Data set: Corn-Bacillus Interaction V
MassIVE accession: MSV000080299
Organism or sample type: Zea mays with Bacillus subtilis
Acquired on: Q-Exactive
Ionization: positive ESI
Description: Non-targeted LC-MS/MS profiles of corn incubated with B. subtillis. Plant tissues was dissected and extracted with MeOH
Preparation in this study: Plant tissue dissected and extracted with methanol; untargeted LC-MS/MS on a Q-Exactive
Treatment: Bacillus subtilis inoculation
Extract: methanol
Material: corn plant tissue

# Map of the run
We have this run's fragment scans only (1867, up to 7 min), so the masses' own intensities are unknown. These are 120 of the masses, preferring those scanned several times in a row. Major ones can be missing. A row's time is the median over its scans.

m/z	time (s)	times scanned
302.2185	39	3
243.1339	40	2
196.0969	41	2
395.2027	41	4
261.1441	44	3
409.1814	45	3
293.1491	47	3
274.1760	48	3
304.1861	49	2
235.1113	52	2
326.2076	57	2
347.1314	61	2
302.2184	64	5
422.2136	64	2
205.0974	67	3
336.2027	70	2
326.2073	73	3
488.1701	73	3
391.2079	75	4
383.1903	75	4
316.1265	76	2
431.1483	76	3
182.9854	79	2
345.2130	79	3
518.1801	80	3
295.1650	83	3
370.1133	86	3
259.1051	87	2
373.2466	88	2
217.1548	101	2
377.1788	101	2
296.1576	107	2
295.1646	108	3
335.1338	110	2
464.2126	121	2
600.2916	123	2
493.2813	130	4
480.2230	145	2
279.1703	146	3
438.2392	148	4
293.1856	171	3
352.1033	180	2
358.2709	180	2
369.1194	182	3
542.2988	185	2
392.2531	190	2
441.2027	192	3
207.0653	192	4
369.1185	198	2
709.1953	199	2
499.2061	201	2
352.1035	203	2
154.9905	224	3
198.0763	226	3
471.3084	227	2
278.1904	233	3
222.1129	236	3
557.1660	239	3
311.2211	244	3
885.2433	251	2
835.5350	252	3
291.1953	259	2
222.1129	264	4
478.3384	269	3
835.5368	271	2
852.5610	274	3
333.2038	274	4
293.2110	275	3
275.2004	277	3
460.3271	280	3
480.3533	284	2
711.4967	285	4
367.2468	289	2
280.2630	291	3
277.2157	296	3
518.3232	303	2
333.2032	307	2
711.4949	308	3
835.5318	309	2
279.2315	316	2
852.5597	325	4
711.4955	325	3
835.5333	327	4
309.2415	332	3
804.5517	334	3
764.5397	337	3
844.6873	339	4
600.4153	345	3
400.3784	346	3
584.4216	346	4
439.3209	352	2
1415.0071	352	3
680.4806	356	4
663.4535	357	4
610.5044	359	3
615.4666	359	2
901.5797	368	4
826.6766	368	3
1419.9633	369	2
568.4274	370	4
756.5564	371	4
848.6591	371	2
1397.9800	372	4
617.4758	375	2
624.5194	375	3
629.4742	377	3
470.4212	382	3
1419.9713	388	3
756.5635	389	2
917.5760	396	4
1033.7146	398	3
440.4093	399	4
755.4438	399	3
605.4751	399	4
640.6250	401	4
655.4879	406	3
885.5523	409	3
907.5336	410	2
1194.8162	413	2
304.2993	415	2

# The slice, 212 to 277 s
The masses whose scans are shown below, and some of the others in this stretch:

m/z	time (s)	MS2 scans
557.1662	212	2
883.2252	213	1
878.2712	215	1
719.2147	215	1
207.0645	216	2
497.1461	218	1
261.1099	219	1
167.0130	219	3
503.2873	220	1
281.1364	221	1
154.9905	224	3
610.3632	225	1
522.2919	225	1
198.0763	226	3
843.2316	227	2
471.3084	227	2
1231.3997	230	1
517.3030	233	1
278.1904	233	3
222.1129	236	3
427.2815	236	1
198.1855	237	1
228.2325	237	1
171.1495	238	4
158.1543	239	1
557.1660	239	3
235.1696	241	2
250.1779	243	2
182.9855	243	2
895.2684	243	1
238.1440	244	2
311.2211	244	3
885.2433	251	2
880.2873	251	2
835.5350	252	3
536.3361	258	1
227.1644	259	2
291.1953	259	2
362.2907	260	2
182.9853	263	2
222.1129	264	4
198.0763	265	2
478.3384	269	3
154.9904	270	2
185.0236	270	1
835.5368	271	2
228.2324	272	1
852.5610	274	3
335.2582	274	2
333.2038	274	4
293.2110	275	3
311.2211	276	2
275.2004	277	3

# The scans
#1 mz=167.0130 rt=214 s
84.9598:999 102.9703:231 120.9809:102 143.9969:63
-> Reads as inorganic or metal-containing ion.

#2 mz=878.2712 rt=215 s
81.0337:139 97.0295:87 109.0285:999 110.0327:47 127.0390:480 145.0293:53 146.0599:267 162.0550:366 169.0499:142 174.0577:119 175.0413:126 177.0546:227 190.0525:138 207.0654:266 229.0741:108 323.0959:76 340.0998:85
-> Tentative composition C40H48NO21+. Another ion of the same compound would help confirm this.
Fragment ions:
  81.0337: C5H5O+
  109.0285: C6H5O2+
  127.0390: C6H7O3+
  145.0293: C9H5O2+
  146.0599: C9H8NO+
  162.0550: C9H8NO2+
  169.0499: C8H9O4+
  177.0546: C10H9O3+
  207.0654: C11H11O4+
  229.0741: C13H11NO3+•
  323.0959: C12H19O10+

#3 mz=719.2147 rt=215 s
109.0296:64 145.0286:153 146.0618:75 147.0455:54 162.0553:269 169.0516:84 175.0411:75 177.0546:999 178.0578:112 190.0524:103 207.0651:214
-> Tentative composition C34H39O17+.
Fragment ions:
  145.0286: C9H5O2+
  177.0546: C10H9O3+
  207.0651: C11H11O4+

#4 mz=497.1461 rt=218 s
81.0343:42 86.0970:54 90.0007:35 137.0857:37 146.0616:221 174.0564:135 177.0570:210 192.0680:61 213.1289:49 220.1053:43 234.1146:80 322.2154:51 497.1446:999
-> Small ions: 86.0970 C5H12N+, 81.0343 C5H5O+. Possible markers: 86.0970 (leucine or isoleucine immonium).

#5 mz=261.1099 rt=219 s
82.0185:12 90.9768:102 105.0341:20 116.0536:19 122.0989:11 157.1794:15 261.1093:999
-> Tentative composition C13H18NaO4+. Another ion of the same compound would help confirm this.

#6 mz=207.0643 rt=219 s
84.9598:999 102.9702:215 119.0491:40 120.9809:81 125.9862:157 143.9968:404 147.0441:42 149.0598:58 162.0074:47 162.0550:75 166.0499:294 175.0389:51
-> Probably not a sample metabolite as such: calcium adduct ion, CaC5H15N2O4+.

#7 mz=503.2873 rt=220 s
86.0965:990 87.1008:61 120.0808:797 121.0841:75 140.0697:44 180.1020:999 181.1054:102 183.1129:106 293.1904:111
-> Small ions: 120.0808 C8H10N+, 86.0965 C5H12N+. Possible markers: 120.0808 (phenylalanine immonium), 86.0965 (leucine or isoleucine immonium).

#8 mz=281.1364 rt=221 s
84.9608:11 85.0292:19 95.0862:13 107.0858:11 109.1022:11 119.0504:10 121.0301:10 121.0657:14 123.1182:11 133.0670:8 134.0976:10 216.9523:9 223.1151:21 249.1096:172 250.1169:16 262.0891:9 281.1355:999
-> Tentative composition C13H22NaO5+. A better scan would help confirm this.
Fragment ions:
  85.0292: C4H5O2+
  95.0862: C7H11+
  107.0858: C8H11+
  121.0657: C8H9O+
  249.1096: C12H18NaO4+ loss of CH4O
  281.1355: C13H22NaO5+ precursor

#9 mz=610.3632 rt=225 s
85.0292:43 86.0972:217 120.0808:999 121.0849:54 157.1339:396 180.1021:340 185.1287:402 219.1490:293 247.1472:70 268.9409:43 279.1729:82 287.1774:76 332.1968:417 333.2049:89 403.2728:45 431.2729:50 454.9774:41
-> Small ions: 157.1339 C8H17N2O+, 120.0808 C8H10N+, 86.0972 C5H12N+. Possible markers: 120.0808 (phenylalanine immonium), 86.0972 (leucine or isoleucine immonium).

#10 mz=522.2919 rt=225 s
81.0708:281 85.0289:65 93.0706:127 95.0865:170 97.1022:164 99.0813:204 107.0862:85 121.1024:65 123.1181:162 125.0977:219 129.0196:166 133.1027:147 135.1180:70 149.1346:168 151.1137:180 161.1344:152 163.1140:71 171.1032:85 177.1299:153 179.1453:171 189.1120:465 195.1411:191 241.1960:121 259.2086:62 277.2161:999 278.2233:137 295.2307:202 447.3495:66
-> Small ions: 107.0862 C8H11+, 99.0813 C6H11O+, 93.0706 C7H9+, 85.0289 C4H5O2+.

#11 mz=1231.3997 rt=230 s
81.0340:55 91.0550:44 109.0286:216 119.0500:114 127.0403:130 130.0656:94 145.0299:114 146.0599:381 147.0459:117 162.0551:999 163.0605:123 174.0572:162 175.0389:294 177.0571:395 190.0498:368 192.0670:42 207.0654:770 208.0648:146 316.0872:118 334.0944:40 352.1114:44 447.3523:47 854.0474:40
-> Small ions: 130.0656 C9H8N+, 109.0286 C6H5O2+, 81.0340 C5H5O+.

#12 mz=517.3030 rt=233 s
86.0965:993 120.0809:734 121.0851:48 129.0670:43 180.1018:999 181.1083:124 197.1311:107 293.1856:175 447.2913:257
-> Small ions: 120.0809 C8H10N+, 86.0965 C5H12N+. Possible markers: 120.0809 (phenylalanine immonium), 86.0965 (leucine or isoleucine immonium).

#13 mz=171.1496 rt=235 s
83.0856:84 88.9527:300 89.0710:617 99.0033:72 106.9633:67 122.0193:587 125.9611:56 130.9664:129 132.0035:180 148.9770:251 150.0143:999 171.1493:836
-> Tentative composition C9H19N2O+. The call may need more than this one scan. Much of the strong signal is not assigned to this ion.

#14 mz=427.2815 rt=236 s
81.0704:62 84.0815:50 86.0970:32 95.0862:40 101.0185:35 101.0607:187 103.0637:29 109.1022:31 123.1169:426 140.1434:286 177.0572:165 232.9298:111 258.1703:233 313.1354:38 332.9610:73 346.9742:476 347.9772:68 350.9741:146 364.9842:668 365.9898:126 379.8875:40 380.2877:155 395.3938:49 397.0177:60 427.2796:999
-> Small ions: 140.1434 C9H18N+, 123.1169 C9H15+, 95.0862 C7H11+, 84.0815 C5H10N+, 81.0704 C6H9+.

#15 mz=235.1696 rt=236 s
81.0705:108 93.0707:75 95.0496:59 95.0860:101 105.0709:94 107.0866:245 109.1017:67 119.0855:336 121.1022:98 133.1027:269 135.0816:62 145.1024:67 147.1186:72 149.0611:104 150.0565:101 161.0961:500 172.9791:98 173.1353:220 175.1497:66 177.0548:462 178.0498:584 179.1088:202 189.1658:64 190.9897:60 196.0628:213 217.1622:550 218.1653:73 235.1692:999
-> Ion formula C15H23O2+; adduct and structure open.

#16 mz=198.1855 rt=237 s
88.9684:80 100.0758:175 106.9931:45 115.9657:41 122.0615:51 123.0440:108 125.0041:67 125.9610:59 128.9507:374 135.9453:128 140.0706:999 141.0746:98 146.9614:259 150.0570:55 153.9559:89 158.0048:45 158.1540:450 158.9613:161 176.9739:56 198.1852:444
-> Small ions: 158.1540 C9H20NO+, 100.0758 C5H10NO+.

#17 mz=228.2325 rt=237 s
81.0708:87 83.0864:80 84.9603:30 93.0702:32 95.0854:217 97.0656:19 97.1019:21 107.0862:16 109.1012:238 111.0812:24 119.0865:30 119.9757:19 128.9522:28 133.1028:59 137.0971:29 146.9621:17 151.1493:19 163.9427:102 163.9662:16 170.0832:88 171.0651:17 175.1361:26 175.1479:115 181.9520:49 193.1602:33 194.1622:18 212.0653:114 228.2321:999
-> Tentative composition C14H30NO+.

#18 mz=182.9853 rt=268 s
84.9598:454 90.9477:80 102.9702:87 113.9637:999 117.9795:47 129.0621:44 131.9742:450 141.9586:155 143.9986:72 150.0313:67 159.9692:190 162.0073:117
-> Reads as inorganic or metal-containing ion.

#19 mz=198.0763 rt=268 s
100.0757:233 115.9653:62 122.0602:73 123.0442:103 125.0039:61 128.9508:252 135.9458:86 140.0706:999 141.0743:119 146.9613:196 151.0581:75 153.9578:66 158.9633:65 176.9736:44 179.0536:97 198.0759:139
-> Tentative composition C9H12NO4+.
Fragment ions:
  100.0757: C5H10NO+ loss of C4H2O3
  122.0602: C7H8NO+ loss of C2H4O3
  123.0442: C7H7O2+ loss of C2H5NO2
  140.0706: C7H10NO2+ loss of C2H2O2
  198.0759: C9H12NO4+ precursor

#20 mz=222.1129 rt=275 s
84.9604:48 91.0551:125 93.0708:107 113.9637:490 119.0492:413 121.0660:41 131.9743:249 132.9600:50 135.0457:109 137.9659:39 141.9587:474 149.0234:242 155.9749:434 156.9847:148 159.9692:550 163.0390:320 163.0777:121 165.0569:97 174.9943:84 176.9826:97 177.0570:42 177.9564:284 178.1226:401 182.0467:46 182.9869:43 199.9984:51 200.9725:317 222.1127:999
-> Tentative composition C12H16NO3+. A better scan would help confirm this. Much of the strong signal is not assigned to this ion.

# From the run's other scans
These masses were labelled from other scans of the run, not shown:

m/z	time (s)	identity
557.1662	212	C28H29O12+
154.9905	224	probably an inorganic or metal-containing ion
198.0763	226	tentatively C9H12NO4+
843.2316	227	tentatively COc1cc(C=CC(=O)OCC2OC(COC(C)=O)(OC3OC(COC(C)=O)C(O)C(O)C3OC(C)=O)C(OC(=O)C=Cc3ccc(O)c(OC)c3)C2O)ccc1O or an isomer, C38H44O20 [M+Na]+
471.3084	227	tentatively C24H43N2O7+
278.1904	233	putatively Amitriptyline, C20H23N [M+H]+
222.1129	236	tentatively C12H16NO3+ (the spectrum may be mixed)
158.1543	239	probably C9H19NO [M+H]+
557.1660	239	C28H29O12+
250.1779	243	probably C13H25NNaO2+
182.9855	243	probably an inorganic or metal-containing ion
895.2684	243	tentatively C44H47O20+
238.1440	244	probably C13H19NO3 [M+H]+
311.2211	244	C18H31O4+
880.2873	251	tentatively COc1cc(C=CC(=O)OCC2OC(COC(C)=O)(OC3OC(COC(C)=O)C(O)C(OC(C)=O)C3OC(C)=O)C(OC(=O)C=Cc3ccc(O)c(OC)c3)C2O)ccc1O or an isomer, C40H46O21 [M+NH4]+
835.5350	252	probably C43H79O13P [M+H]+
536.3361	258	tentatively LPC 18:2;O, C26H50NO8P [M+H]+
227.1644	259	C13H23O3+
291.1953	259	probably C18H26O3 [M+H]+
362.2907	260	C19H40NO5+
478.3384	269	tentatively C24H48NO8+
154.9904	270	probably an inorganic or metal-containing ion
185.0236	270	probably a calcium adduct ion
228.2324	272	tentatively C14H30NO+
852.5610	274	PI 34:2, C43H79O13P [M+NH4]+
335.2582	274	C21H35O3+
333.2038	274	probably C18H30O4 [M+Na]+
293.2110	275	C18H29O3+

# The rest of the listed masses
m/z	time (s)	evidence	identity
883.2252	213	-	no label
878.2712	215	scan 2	tentatively C40H48NO21+
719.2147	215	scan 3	tentatively C34H39O17+
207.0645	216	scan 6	probably a calcium adduct ion
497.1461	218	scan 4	no label
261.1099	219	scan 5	tentatively C13H18NaO4+
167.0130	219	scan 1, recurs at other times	probably an inorganic or metal-containing ion (perhaps background, or a peak's tail)
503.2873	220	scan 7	no label
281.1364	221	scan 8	tentatively C13H22NaO5+
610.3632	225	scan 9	no label
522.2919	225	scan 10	no label
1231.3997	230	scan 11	no label
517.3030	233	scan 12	no label
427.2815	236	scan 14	no label
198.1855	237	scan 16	no label
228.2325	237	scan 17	tentatively C14H30NO+
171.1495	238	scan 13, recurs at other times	tentatively C9H19N2O+ (the spectrum may be mixed) (perhaps background, or a peak's tail)
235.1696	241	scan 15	probably C15H23O2+
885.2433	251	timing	probably [M+Na]+ of the molecule that gives 880.2873 (C40H46O21)
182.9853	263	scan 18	probably an inorganic or metal-containing ion
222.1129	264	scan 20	tentatively C12H16NO3+ (the spectrum may be mixed)
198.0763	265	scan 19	tentatively C9H12NO4+
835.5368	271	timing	probably [M+H]+ of the molecule that gives 852.5610 (PI 34:2)
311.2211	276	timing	probably [M+H]+ of the molecule that gives 333.2038 (C18H30O4)
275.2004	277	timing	probably [M+H-2H2O]+ of the molecule that gives 333.2038 (C18H30O4)

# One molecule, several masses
- At 251 s, 2 masses probably come from one molecule, tentatively COc1cc(C=CC(=O)OCC2OC(COC(C)=O)(OC3OC(COC(C)=O)C(O)C(OC(C)=O)C3OC(C)=O)C(OC(=O)C=Cc3ccc(O)c(OC)c3)C2O)ccc1O or an isomer (C40H46O21): 880.2873 [M+NH4]+ and 885.2433 [M+Na]+.
- At 274 s, 2 masses probably come from one molecule, PI 34:2 (C43H79O13P): 852.5610 [M+NH4]+ and 835.5368 [M+H]+.
- At 274 s, 3 masses probably come from one molecule, C18H30O4: 333.2038 [M+Na]+, 311.2211 [M+H]+ and 275.2004 [M+H-2H2O]+.